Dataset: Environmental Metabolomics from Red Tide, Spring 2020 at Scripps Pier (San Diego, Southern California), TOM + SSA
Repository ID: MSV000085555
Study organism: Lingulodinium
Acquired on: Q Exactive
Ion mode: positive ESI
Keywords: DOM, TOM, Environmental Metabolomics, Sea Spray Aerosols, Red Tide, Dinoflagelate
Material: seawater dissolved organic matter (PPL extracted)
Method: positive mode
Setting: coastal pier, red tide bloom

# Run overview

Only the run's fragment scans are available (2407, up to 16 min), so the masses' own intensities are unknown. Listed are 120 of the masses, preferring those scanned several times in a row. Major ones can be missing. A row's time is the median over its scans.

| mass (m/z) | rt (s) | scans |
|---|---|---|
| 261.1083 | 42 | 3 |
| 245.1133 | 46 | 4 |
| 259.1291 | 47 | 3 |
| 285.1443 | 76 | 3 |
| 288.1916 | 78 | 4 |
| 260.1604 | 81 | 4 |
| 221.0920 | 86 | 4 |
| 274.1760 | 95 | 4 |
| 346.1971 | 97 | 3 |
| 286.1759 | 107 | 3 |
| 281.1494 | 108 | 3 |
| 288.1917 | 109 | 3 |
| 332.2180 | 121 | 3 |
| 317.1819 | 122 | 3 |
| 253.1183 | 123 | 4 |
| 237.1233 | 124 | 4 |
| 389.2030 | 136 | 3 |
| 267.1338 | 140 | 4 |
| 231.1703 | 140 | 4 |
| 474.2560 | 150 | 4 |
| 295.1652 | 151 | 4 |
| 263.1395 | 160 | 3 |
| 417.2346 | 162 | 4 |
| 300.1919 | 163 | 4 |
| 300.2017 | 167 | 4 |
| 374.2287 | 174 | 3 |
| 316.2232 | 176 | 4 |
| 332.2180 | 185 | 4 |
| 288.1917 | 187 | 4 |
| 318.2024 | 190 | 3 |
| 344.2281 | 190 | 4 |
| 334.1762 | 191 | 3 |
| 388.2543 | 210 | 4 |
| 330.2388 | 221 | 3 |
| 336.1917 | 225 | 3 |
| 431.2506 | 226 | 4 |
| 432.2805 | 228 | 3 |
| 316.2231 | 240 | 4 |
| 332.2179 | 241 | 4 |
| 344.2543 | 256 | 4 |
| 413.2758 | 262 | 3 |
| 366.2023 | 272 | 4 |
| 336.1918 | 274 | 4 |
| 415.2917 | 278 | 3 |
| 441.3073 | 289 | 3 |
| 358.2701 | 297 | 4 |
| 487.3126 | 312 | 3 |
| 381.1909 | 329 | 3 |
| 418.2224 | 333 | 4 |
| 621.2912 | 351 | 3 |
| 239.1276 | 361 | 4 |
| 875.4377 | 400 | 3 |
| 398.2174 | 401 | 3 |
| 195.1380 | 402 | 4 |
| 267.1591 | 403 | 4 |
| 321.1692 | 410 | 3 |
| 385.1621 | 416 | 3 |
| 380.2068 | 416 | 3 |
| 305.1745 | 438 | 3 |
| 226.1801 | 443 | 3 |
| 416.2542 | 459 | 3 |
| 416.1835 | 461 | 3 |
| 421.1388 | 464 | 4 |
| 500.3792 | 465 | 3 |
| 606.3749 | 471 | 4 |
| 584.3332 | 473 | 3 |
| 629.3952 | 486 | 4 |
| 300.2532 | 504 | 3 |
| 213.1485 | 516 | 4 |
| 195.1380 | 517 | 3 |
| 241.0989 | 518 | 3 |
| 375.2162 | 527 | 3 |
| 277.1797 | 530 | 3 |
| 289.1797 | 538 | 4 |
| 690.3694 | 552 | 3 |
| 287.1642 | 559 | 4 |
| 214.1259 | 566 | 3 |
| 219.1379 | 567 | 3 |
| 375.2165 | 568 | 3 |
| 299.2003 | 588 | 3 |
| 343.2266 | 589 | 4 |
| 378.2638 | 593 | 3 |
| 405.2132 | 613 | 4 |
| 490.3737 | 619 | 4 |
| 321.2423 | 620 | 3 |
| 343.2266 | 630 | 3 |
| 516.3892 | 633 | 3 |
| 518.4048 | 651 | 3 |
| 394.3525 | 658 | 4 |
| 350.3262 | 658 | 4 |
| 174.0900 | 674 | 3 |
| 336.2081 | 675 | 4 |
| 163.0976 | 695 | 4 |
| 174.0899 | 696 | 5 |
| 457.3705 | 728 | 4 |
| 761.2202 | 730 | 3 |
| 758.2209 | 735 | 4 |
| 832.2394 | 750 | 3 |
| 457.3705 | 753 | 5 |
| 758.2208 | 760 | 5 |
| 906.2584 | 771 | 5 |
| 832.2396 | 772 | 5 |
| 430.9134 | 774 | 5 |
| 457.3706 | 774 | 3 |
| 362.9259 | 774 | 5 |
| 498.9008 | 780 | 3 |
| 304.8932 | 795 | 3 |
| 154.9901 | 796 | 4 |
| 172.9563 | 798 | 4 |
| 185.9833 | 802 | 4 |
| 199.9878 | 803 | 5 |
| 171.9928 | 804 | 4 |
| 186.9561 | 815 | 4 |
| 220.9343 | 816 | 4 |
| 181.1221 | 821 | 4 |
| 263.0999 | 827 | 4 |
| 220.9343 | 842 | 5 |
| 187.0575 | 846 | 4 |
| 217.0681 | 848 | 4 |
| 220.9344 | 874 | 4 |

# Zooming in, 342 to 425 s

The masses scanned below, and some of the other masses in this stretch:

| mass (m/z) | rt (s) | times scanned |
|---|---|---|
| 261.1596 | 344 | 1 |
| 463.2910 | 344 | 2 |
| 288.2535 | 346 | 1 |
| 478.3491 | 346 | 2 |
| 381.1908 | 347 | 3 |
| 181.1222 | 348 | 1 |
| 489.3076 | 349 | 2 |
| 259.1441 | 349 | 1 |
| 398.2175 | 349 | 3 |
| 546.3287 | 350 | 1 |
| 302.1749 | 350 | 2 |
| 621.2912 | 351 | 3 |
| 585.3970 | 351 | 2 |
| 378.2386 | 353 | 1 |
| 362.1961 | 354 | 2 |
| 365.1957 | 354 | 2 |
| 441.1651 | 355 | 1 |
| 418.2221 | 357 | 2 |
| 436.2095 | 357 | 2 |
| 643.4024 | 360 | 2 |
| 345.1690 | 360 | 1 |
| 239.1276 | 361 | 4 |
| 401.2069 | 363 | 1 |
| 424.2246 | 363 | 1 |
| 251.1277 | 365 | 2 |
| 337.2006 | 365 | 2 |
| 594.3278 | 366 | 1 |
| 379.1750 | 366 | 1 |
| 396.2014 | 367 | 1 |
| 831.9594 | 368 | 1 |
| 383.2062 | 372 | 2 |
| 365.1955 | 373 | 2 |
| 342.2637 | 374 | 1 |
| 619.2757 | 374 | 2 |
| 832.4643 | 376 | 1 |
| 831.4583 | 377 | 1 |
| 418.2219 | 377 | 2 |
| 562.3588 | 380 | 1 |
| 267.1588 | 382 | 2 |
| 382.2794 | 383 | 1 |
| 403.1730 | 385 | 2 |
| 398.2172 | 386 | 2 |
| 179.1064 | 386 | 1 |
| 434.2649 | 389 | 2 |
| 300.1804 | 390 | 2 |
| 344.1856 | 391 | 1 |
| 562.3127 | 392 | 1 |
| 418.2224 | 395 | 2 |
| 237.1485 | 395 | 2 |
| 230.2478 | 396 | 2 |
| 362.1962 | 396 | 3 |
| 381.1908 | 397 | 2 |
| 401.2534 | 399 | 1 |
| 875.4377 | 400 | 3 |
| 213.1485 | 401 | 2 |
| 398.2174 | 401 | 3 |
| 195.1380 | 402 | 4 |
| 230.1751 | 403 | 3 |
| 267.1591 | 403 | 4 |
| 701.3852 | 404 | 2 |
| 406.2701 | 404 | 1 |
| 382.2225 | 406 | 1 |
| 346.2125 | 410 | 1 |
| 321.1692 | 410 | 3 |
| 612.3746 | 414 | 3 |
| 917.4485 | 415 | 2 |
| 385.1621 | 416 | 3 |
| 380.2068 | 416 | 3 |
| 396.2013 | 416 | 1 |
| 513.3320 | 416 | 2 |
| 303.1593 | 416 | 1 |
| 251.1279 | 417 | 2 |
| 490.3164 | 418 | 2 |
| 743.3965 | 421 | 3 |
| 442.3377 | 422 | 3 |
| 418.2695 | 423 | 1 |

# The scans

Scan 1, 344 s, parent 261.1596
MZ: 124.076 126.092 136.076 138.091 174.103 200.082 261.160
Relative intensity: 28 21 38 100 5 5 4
Composition C15H21N2O2+; not identified further. (p = 1.00).
Fragment ions:
- 124.076: C7H10NO+
- 126.092: C7H12NO+
- 136.076: C8H10NO+
- 138.091: C8H12NO+
- 261.160: precursor

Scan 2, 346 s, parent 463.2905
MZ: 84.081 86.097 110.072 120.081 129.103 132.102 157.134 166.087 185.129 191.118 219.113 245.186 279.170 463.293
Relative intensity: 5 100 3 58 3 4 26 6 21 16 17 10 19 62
C24H39N4O5+; most likely C24H38N4O5 as [M+H]+. No structure assigned. (p = 0.97). Class: Polypeptides.
Fragment ions:
- 84.081: C5H10N+
- 86.097: C5H12N+
- 120.081: C8H10N+
- 157.134: C8H17N2O+
- 166.087: C9H12NO2+
- 185.129: C9H17N2O2+
- 191.118: C11H15N2O+
- 219.113: C12H15N2O2+
- 245.186: C12H25N2O3+
- 279.170: C15H23N2O3+
- 463.293: precursor

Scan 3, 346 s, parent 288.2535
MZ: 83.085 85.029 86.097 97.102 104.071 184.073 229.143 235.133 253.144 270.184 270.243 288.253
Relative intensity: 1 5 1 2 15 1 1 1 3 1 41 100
C16H34NO3+; most likely C16H33NO3 as [M+H]+. No structure assigned. (p = 0.76).
Ranked candidates for C16H33NO3 [M+H]+:
- carboxymethyl-(2-hydroxydodecyl)-dimethylazanium, CCCCCCCCCCC(O)C[N+](C)(C)CC(=O)[O-]: 0.30
- none of these: 0.70
Fragment ions:
- 85.029: C4H5O2+
- 104.071: C4H10NO2+
- 270.243: C16H32NO2+
- 288.253: precursor

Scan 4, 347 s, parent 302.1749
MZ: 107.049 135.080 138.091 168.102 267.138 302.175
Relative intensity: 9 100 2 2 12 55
Composition C18H24NO3+; not identified further. (p = 1.00). Class: Benzene and substituted derivatives.
Fragment ions:
- 107.049: C7H7O+
- 135.080: C9H11O+
- 267.138: C18H19O2+
- 302.175: precursor

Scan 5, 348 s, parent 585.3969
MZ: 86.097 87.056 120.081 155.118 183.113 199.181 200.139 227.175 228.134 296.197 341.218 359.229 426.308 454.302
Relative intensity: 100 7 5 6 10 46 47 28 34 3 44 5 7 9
C28H53N6O7+; most likely C28H52N6O7 as [M+H]+. No structure assigned. (p = 0.99).
Fragment ions:
- 86.097: C5H12N+
- 87.056: C3H7N2O+
- 120.081: C8H10N+
- 155.118: C8H15N2O+
- 183.113: C9H15N2O2+
- 199.181: C11H23N2O+
- 200.139: C9H18N3O2+
- 227.175: C12H23N2O2+
- 228.134: C10H18N3O3+
- 341.218: C16H29N4O4+
- 359.229: C16H31N4O5+
- 426.308: C21H40N5O4+
- 454.302: C22H40N5O5+

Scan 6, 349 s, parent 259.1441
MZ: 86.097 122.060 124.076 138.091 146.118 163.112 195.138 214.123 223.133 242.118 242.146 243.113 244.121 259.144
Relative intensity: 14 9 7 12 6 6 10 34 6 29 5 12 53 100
C15H19N2O2+; most likely C15H18N2O2 as [M+H]+. No structure assigned. (p = 0.90).
Fragment ions:
- 86.097: C5H12N+
- 122.060: C7H8NO+
- 124.076: C7H10NO+
- 138.091: C8H12NO+
- 163.112: C11H15O+
- 214.123: C14H16NO+
- 242.118: C15H16NO2+
- 243.113: C14H15N2O2+
- 244.121: C14H16N2O2+•
- 259.144: precursor

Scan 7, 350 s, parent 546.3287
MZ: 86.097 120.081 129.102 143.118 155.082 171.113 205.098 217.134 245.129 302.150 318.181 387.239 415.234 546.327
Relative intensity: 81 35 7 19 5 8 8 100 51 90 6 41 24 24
C28H44N5O6+; most likely C28H43N5O6 as [M+H]+. No structure assigned. (p = 0.99). Class: Polypeptides.
Fragment ions:
- 86.097: C5H12N+
- 120.081: C8H10N+
- 129.102: C6H13N2O+
- 143.118: C7H15N2O+
- 155.082: C7H11N2O2+
- 171.113: C8H15N2O2+
- 205.098: C11H13N2O2+
- 217.134: C13H17N2O+
- 245.129: C14H17N2O2+
- 302.150: C16H20N3O3+
- 318.181: C17H24N3O3+
- 387.239: C21H31N4O3+
- 415.234: C22H31N4O4+
- 546.327: precursor

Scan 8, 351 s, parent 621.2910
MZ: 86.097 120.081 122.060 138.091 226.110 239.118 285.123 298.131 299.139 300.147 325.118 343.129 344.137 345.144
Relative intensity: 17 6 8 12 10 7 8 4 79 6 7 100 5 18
C33H41N4O8+; most likely C33H40N4O8 as [M+H]+. No structure assigned. (p = 0.97). Class: Tetrapyrroles and derivatives.
Ranked candidates for C33H40N4O8 [M+H]+:
- C=CC1=C(C)C(=O)NC1(O)Cc1[nH]c(Cc2[nH]c3c(c2C)C(=O)CC3=C2NC(C(=O)O)C(C)C2CCC(=O)O)c(CC)c1CO: 0.16
- C=CC1=C(C)C(=O)NC1(O)Cc1[nH]c(Cc2[nH]c3c(c2C)C(=O)CC3=C2NC(CC(=O)O)C(C)C2CC(=O)O)c(CC)c1CO: 0.04
- none of these: 0.80
Fragment ions:
- 86.097: C5H12N+
- 120.081: C8H10N+
- 122.060: C7H8NO+
- 138.091: C8H12NO+
- 226.110: C14H14N2O+•
- 239.118: C15H15N2O+
- 285.123: C16H17N2O3+
- 299.139: C17H19N2O3+
- 325.118: C18H17N2O4+
- 343.129: C18H19N2O5+
- 345.144: C18H21N2O5+

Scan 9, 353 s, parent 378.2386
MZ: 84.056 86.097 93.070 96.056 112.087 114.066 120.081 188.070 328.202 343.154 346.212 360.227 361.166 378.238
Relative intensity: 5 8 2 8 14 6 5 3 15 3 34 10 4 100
Best ion formula, uncertain: C20H32N3O4+. (p = 0.82).
Fragment ions:
- 84.056: C3H6N3+
- 86.097: C5H12N+
- 93.070: C7H9+
- 96.056: C4H6N3+
- 112.087: C5H10N3+
- 114.066: C4H8N3O+
- 120.081: C8H10N+
- 188.070: C11H10NO2+
- 328.202: C19H26N3O2+
- 346.212: C19H28N3O3+
- 378.238: precursor

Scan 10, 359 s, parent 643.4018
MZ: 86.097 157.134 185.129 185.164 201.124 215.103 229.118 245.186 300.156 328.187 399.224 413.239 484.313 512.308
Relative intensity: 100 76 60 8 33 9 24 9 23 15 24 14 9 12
C30H55N6O9+; most likely C30H54N6O9 as [M+H]+. No structure assigned. (p = 0.99). Class: Carboxylic acids and derivatives.
Fragment ions:
- 86.097: C5H12N+
- 157.134: C8H17N2O+
- 185.129: C9H17N2O2+
- 201.124: C9H17N2O3+
- 215.103: C9H15N2O4+
- 229.118: C10H17N2O4+
- 245.186: C12H25N2O3+
- 300.156: C13H22N3O5+
- 328.187: C15H26N3O5+
- 399.224: C18H31N4O6+
- 484.313: C23H42N5O6+
- 512.308: C24H42N5O7+

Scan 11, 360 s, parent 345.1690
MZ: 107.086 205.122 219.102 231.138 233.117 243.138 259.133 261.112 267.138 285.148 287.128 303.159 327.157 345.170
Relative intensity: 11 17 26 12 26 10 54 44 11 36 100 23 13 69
Composition C20H25O5+; not identified further. (p = 1.00).
Fragment ions:
- 107.086: C8H11+
- 205.122: C13H17O2+
- 219.102: C13H15O3+
- 231.138: C15H19O2+
- 233.117: C14H17O3+
- 243.138: C16H19O2+
- 259.133: C16H19O3+
- 261.112: C15H17O4+
- 267.138: C18H19O2+
- 285.148: C18H21O3+
- 287.128: C17H19O4+
- 303.159: C18H23O4+
- 345.170: precursor

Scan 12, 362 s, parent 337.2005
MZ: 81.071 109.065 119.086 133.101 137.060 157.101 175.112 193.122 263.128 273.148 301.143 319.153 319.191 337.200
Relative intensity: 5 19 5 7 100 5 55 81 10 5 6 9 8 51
Best ion formula, uncertain: C19H29O5+. (p = 0.80).
Fragment ions:
- 81.071: C6H9+
- 109.065: C7H9O+
- 119.086: C9H11+
- 133.101: C10H13+
- 137.060: C8H9O2+
- 157.101: C12H13+
- 175.112: C12H15O+
- 193.122: C12H17O2+
- 263.128: C15H19O4+
- 273.148: C17H21O3+
- 319.191: C19H27O4+
- 337.200: precursor

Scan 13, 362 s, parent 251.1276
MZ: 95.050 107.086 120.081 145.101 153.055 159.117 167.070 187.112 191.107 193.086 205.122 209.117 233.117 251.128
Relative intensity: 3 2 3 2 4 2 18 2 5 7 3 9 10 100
Ion C14H19O4+; neutral C14H18O4, RDBE 6; structure open.
Fragment ions:
- 95.050: C6H7O+
- 107.086: C8H11+
- 145.101: C11H13+
- 153.055: C8H9O3+
- 159.117: C12H15+
- 167.070: C9H11O3+
- 187.112: C13H15O+
- 191.107: C12H15O2+
- 193.086: C11H13O3+
- 205.122: C13H17O2+
- 209.117: C12H17O3+
- 233.117: C14H17O3+
- 251.128: precursor

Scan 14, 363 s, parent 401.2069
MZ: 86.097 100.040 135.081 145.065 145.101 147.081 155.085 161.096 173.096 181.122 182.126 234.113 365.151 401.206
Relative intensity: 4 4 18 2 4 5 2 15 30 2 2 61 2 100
C22H29N2O5+; most likely C22H28N2O5 as [M+H]+. No structure assigned. (p = 0.86).
Ranked candidates for C22H28N2O5 [M+H]+:
- CC(Cc1ccc(OCC2CNC(=O)O2)cc1)NCC(O)COc1ccccc1 (in silico): 0.20
- none of these: 0.80
Fragment ions:
- 86.097: C5H12N+
- 100.040: C4H6NO2+
- 135.081: C9H11O+
- 145.101: C11H13+
- 147.081: C10H11O+
- 161.096: C11H13O+
- 173.096: C12H13O+
- 234.113: C13H16NO3+
- 401.206: precursor

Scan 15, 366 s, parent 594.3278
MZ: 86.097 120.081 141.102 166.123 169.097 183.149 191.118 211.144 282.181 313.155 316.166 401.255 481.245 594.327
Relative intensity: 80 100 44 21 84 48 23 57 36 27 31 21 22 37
C32H44N5O6+; most likely C32H43N5O6 as [M+H]+. No structure assigned. (p = 0.99). Class: Polypeptides.
Fragment ions:
- 86.097: C5H12N+
- 120.081: C8H10N+
- 141.102: C7H13N2O+
- 166.123: C10H16NO+
- 169.097: C8H13N2O2+
- 183.149: C10H19N2O+
- 191.118: C11H15N2O+
- 211.144: C11H19N2O2+
- 282.181: C14H24N3O3+
- 313.155: C18H21N2O3+
- 316.166: C17H22N3O3+
- 401.255: C22H33N4O3+
- 481.245: C26H33N4O5+
- 594.327: precursor

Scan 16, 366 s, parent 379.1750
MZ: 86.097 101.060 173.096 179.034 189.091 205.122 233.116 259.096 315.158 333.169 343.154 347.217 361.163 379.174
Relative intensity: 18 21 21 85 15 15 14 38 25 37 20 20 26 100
Formula only (level 4): C20H26O7, [M+H]+.
Fragment ions:
- 101.060: C5H9O2+
- 173.096: C12H13O+
- 179.034: C9H7O4+
- 189.091: C12H13O2+
- 205.122: C13H17O2+
- 259.096: C15H15O4+
- 333.169: C19H25O5+
- 343.154: C20H23O5+
- 379.174: precursor

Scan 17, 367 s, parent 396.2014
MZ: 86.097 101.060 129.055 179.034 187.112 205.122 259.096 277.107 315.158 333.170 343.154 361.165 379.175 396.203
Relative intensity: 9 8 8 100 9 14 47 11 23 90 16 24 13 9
Appears at about the same time as scan 16, and together they fit one molecule, C20H26O7, as [M+H]+ there and [M+NH4]+ here. The ion is then C20H30NO7+.
Fragment ions:
- 101.060: C5H9O2+
- 129.055: C6H9O3+
- 179.034: C9H7O4+
- 187.112: C13H15O+
- 205.122: C13H17O2+
- 277.107: C15H17O5+
- 333.170: C19H25O5+
- 343.154: C20H23O5+
- 361.165: C20H25O6+
- 379.175: C20H27O7+
- 396.203: precursor

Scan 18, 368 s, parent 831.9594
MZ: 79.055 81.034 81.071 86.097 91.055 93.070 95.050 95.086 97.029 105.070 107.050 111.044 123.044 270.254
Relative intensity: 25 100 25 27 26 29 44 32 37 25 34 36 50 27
Fragments with one fitting formula: 123.044 C7H7O2+, 111.044 C6H7O2+, 107.050 C7H7O+, 105.070 C8H9+, 97.029 C5H5O2+, 95.086 C7H11+, 95.050 C6H7O+, 93.070 C7H9+, 91.055 C7H7+, 86.097 C5H12N+.

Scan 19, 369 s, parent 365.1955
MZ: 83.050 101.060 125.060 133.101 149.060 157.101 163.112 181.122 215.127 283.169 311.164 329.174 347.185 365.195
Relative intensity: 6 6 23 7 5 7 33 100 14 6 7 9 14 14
Composition C20H29O6+; not identified further. (p = 1.00).
Fragment ions:
- 83.050: C5H7O+
- 101.060: C5H9O2+
- 125.060: C7H9O2+
- 133.101: C10H13+
- 149.060: C9H9O2+
- 157.101: C12H13+
- 163.112: C11H15O+
- 181.122: C11H17O2+
- 215.127: C11H19O4+
- 283.169: C19H23O2+
- 329.174: C20H25O4+
- 347.185: C20H27O5+
- 365.195: precursor

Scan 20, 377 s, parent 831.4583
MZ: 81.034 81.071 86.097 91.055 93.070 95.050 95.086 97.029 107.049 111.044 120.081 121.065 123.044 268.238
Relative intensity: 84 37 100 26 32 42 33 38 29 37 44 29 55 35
Fragments with one fitting formula: 123.044 C7H7O2+, 121.065 C8H9O+, 120.081 C8H10N+, 111.044 C6H7O2+, 107.049 C7H7O+, 97.029 C5H5O2+, 95.086 C7H11+, 95.050 C6H7O+, 93.070 C7H9+, 91.055 C7H7+, 86.097 C5H12N+.

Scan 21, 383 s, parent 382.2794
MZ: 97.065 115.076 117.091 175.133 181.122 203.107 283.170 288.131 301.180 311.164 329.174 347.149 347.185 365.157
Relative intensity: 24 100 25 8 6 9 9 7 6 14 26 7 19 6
C18H40NO7+; most likely C18H36O7 as [M+NH4]+. No structure assigned. (p = 0.92). Class: Organooxygen compounds. This scan alone may not settle the call.
Fragment ions:
- 97.065: C6H9O+
- 115.076: C6H11O2+
- 117.091: C6H13O2+
- 175.133: C9H19O3+
- 181.122: C11H17O2+
- 203.107: C13H15O2+

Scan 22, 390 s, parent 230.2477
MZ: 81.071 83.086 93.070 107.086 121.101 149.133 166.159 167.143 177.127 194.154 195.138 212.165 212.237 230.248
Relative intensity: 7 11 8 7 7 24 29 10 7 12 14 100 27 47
C14H32NO+; most likely C14H31NO as [M+H]+. No structure assigned. Some main peaks are unassigned, so the spectrum may be mixed.

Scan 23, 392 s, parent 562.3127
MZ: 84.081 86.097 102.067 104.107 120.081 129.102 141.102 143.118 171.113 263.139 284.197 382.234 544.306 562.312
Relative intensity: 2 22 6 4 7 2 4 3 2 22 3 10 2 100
Tentative formulas, best first: C29H44N3O8+ 0.15. Fragments with one fitting formula: 171.113 C8H15N2O2+, 143.118 C7H15N2O+, 141.102 C7H13N2O+, 129.102 C6H13N2O+, 120.081 C8H10N+, 104.107 C5H14NO+, 102.067 C3H8N3O+, 86.097 C5H12N+.

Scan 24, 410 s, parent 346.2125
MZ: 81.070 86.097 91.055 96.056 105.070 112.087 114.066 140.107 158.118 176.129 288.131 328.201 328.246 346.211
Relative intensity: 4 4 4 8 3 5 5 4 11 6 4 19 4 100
Best ion formula, uncertain: C19H28N3O3+. (p = 0.65).
Fragment ions:
- 81.070: C6H9+
- 86.097: C5H12N+
- 91.055: C7H7+
- 96.056: C4H6N3+
- 105.070: C8H9+
- 112.087: C5H10N3+
- 114.066: C4H8N3O+
- 140.107: C8H14NO+
- 158.118: C8H16NO2+
- 176.129: C8H18NO3+
- 346.211: precursor

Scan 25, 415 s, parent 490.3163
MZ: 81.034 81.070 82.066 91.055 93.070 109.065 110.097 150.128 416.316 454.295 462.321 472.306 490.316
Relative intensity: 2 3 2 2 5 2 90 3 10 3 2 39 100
Composition C28H44NO6+; not identified further. (p = 1.00).
Fragment ions:
- 93.070: C7H9+
- 110.097: C7H12N+
- 416.316: C26H42NO3+
- 472.306: C28H42NO5+
- 490.316: precursor

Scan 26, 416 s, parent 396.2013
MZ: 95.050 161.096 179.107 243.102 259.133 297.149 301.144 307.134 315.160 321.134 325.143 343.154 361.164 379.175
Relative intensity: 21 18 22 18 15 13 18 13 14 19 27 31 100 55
C20H30NO7+; most likely C20H26O7 as [M+NH4]+. No structure assigned. (p = 0.99).
Fragment ions:
- 95.050: C6H7O+
- 161.096: C11H13O+
- 179.107: C11H15O2+
- 259.133: C16H19O3+
- 297.149: C19H21O3+
- 301.144: C18H21O4+
- 307.134: C20H19O3+
- 315.160: C19H23O4+
- 321.134: C17H21O6+
- 325.143: C20H21O4+
- 343.154: C20H23O5+
- 361.164: C20H25O6+
- 379.175: C20H27O7+

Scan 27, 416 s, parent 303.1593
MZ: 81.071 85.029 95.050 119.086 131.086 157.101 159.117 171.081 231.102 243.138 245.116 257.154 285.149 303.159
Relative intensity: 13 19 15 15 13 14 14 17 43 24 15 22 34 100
Composition C18H23O4+; not identified further. (p = 0.97).
Fragment ions:
- 81.071: C6H9+
- 85.029: C4H5O2+
- 95.050: C6H7O+
- 119.086: C9H11+
- 131.086: C10H11+
- 157.101: C12H13+
- 159.117: C12H15+
- 171.081: C12H11O+
- 231.102: C14H15O3+
- 243.138: C16H19O2+
- 257.154: C17H21O2+
- 285.149: C18H21O3+
- 303.159: precursor

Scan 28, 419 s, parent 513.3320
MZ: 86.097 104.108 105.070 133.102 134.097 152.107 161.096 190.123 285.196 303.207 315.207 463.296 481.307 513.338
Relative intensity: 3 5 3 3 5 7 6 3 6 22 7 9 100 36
C30H45N2O5+; most likely C30H44N2O5 as [M+H]+. No structure assigned. (p = 0.86).
Fragment ions:
- 104.108: C5H14NO+
- 134.097: C9H12N+
- 152.107: C9H14NO+
- 161.096: C11H13O+
- 285.196: C18H25N2O+
- 303.207: C18H27N2O2+
- 315.207: C19H27N2O2+
- 463.296: C29H39N2O3+
- 481.307: C29H41N2O4+
- 513.338: precursor

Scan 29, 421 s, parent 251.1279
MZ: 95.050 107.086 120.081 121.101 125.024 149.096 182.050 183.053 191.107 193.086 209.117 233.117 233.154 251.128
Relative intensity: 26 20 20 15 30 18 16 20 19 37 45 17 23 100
C14H19O4+ fits the precursor's mass; [M+H]+ of C14H18O4. Structure not assigned.
Fragment ions:
- 95.050: C6H7O+
- 107.086: C8H11+
- 121.101: C9H13+
- 125.024: C6H5O3+
- 149.096: C10H13O+
- 191.107: C12H15O2+
- 193.086: C11H13O3+
- 209.117: C12H17O3+
- 233.117: C14H17O3+
- 251.128: precursor

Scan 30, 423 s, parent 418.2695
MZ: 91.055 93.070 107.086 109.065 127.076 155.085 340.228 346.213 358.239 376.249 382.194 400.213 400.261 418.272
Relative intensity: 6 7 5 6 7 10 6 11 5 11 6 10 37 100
Best ion formula, uncertain: C23H36N3O4+. (p = 0.58).
Fragment ions:
- 91.055: C7H7+
- 93.070: C7H9+
- 107.086: C8H11+
- 109.065: C7H9O+
- 127.076: C7H11O2+
- 155.085: C12H11+
- 340.228: C22H30NO2+
- 346.213: C19H28N3O3+
- 358.239: C22H32NO3+
- 376.249: C22H34NO4+
- 400.261: C23H34N3O3+
- 418.272: precursor

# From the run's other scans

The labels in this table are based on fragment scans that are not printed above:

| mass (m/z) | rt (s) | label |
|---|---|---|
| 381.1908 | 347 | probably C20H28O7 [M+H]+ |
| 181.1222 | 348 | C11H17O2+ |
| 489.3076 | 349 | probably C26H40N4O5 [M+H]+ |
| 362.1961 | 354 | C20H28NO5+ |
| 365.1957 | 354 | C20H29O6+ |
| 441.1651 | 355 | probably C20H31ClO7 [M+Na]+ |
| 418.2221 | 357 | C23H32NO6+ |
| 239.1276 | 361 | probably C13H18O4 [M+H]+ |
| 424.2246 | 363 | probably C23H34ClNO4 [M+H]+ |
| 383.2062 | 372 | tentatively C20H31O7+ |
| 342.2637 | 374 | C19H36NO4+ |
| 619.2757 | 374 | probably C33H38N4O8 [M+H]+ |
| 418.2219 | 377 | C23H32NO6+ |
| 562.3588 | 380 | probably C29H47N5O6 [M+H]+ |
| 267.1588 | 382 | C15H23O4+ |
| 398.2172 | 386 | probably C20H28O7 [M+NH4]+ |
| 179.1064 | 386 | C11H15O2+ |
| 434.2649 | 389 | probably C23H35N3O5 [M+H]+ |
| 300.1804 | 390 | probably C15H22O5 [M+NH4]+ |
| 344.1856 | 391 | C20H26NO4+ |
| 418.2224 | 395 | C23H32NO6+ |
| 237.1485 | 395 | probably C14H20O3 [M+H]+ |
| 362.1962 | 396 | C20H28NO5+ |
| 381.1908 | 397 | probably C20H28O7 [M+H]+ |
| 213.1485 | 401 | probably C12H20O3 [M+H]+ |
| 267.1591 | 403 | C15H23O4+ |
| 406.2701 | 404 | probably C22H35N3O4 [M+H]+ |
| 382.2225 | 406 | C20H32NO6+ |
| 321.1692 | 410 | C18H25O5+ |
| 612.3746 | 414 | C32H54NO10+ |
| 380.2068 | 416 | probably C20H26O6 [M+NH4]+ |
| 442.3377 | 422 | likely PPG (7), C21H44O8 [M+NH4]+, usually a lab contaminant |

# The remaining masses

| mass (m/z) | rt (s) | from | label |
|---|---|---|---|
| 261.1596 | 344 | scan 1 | C15H21N2O2+ |
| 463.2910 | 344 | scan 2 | probably C24H38N4O5 [M+H]+ |
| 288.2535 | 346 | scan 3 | probably C16H33NO3 [M+H]+ |
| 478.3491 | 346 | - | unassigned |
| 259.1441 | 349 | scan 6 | probably C15H18N2O2 [M+H]+ |
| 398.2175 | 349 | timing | probably [M+NH4]+ of the molecule that gives 381.1908 (C20H28O7) |
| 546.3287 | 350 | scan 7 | probably C28H43N5O6 [M+H]+ |
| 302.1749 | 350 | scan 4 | C18H24NO3+ |
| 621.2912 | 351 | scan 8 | probably C33H40N4O8 [M+H]+ |
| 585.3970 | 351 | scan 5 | probably C28H52N6O7 [M+H]+ |
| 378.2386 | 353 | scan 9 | tentatively C20H32N3O4+ |
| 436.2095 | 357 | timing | probably [M+NH4]+ of the molecule that gives 441.1651 (C20H31ClO7) |
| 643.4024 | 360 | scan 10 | probably C30H54N6O9 [M+H]+ |
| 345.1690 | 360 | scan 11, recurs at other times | C20H25O5+ (perhaps background, or a peak's tail) |
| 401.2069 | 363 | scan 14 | probably C22H28N2O5 [M+H]+ |
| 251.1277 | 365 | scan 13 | C14H19O4+ |
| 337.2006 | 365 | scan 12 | tentatively C19H29O5+ |
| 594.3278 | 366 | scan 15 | probably C32H43N5O6 [M+H]+ |
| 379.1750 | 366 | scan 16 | probably C20H26O7 [M+H]+ |
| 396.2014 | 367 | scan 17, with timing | probably [M+NH4]+ of the molecule that gives 379.1750 (C20H26O7) |
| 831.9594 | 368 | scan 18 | unassigned |
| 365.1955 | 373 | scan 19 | C20H29O6+ |
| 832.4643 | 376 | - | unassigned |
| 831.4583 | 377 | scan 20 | unassigned |
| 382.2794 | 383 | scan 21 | probably C18H36O7 [M+NH4]+ |
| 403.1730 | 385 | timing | probably [M+Na]+ of the molecule that gives 398.2172 (C20H28O7) |
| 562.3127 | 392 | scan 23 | unassigned |
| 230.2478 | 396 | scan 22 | probably C14H31NO [M+H]+ (the spectrum may be mixed) |
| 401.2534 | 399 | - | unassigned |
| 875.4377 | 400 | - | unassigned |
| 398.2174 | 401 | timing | probably [M+NH4]+ of the molecule that gives 381.1908 (C20H28O7) |
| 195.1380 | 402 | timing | probably [M+H-H2O]+ of the molecule that gives 213.1485 (C12H20O3) |
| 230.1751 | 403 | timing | probably [M+NH4]+ of the molecule that gives 213.1485 (C12H20O3) |
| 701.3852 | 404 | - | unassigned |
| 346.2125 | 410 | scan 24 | tentatively C19H28N3O3+ |
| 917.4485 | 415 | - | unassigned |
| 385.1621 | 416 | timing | probably [M+Na]+ of the molecule that gives 380.2068 (C20H26O6) |
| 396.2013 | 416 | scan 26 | probably C20H26O7 [M+NH4]+ |
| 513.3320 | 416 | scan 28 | probably C30H44N2O5 [M+H]+ |
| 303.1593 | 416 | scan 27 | C18H23O4+ |
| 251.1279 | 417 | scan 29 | probably C14H18O4 [M+H]+ |
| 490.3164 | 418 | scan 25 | C28H44NO6+ |
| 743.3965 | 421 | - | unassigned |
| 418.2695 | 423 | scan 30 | tentatively C23H36N3O4+ |

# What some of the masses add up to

- At 347 s, 2 masses probably come from one molecule, C20H28O7: 381.1908 [M+H]+ and 398.2175 [M+NH4]+.
- At 355 s, 2 masses probably come from one molecule, C20H31ClO7: 441.1651 [M+Na]+ and 436.2095 [M+NH4]+.
- At 366 s, 2 masses probably come from one molecule, C20H26O7: 379.1750 [M+H]+ and 396.2014 [M+NH4]+.
- At 386 s, 2 masses probably come from one molecule, C20H28O7: 398.2172 [M+NH4]+ and 403.1730 [M+Na]+.
- At 397 s, 2 masses probably come from one molecule, C20H28O7: 381.1908 [M+H]+ and 398.2174 [M+NH4]+.
- At 401 s, 3 masses probably come from one molecule, C12H20O3: 213.1485 [M+H]+, 230.1751 [M+NH4]+ and 195.1380 [M+H-H2O]+.
- At 416 s, 2 masses probably come from one molecule, C20H26O6: 380.2068 [M+NH4]+ and 385.1621 [M+Na]+.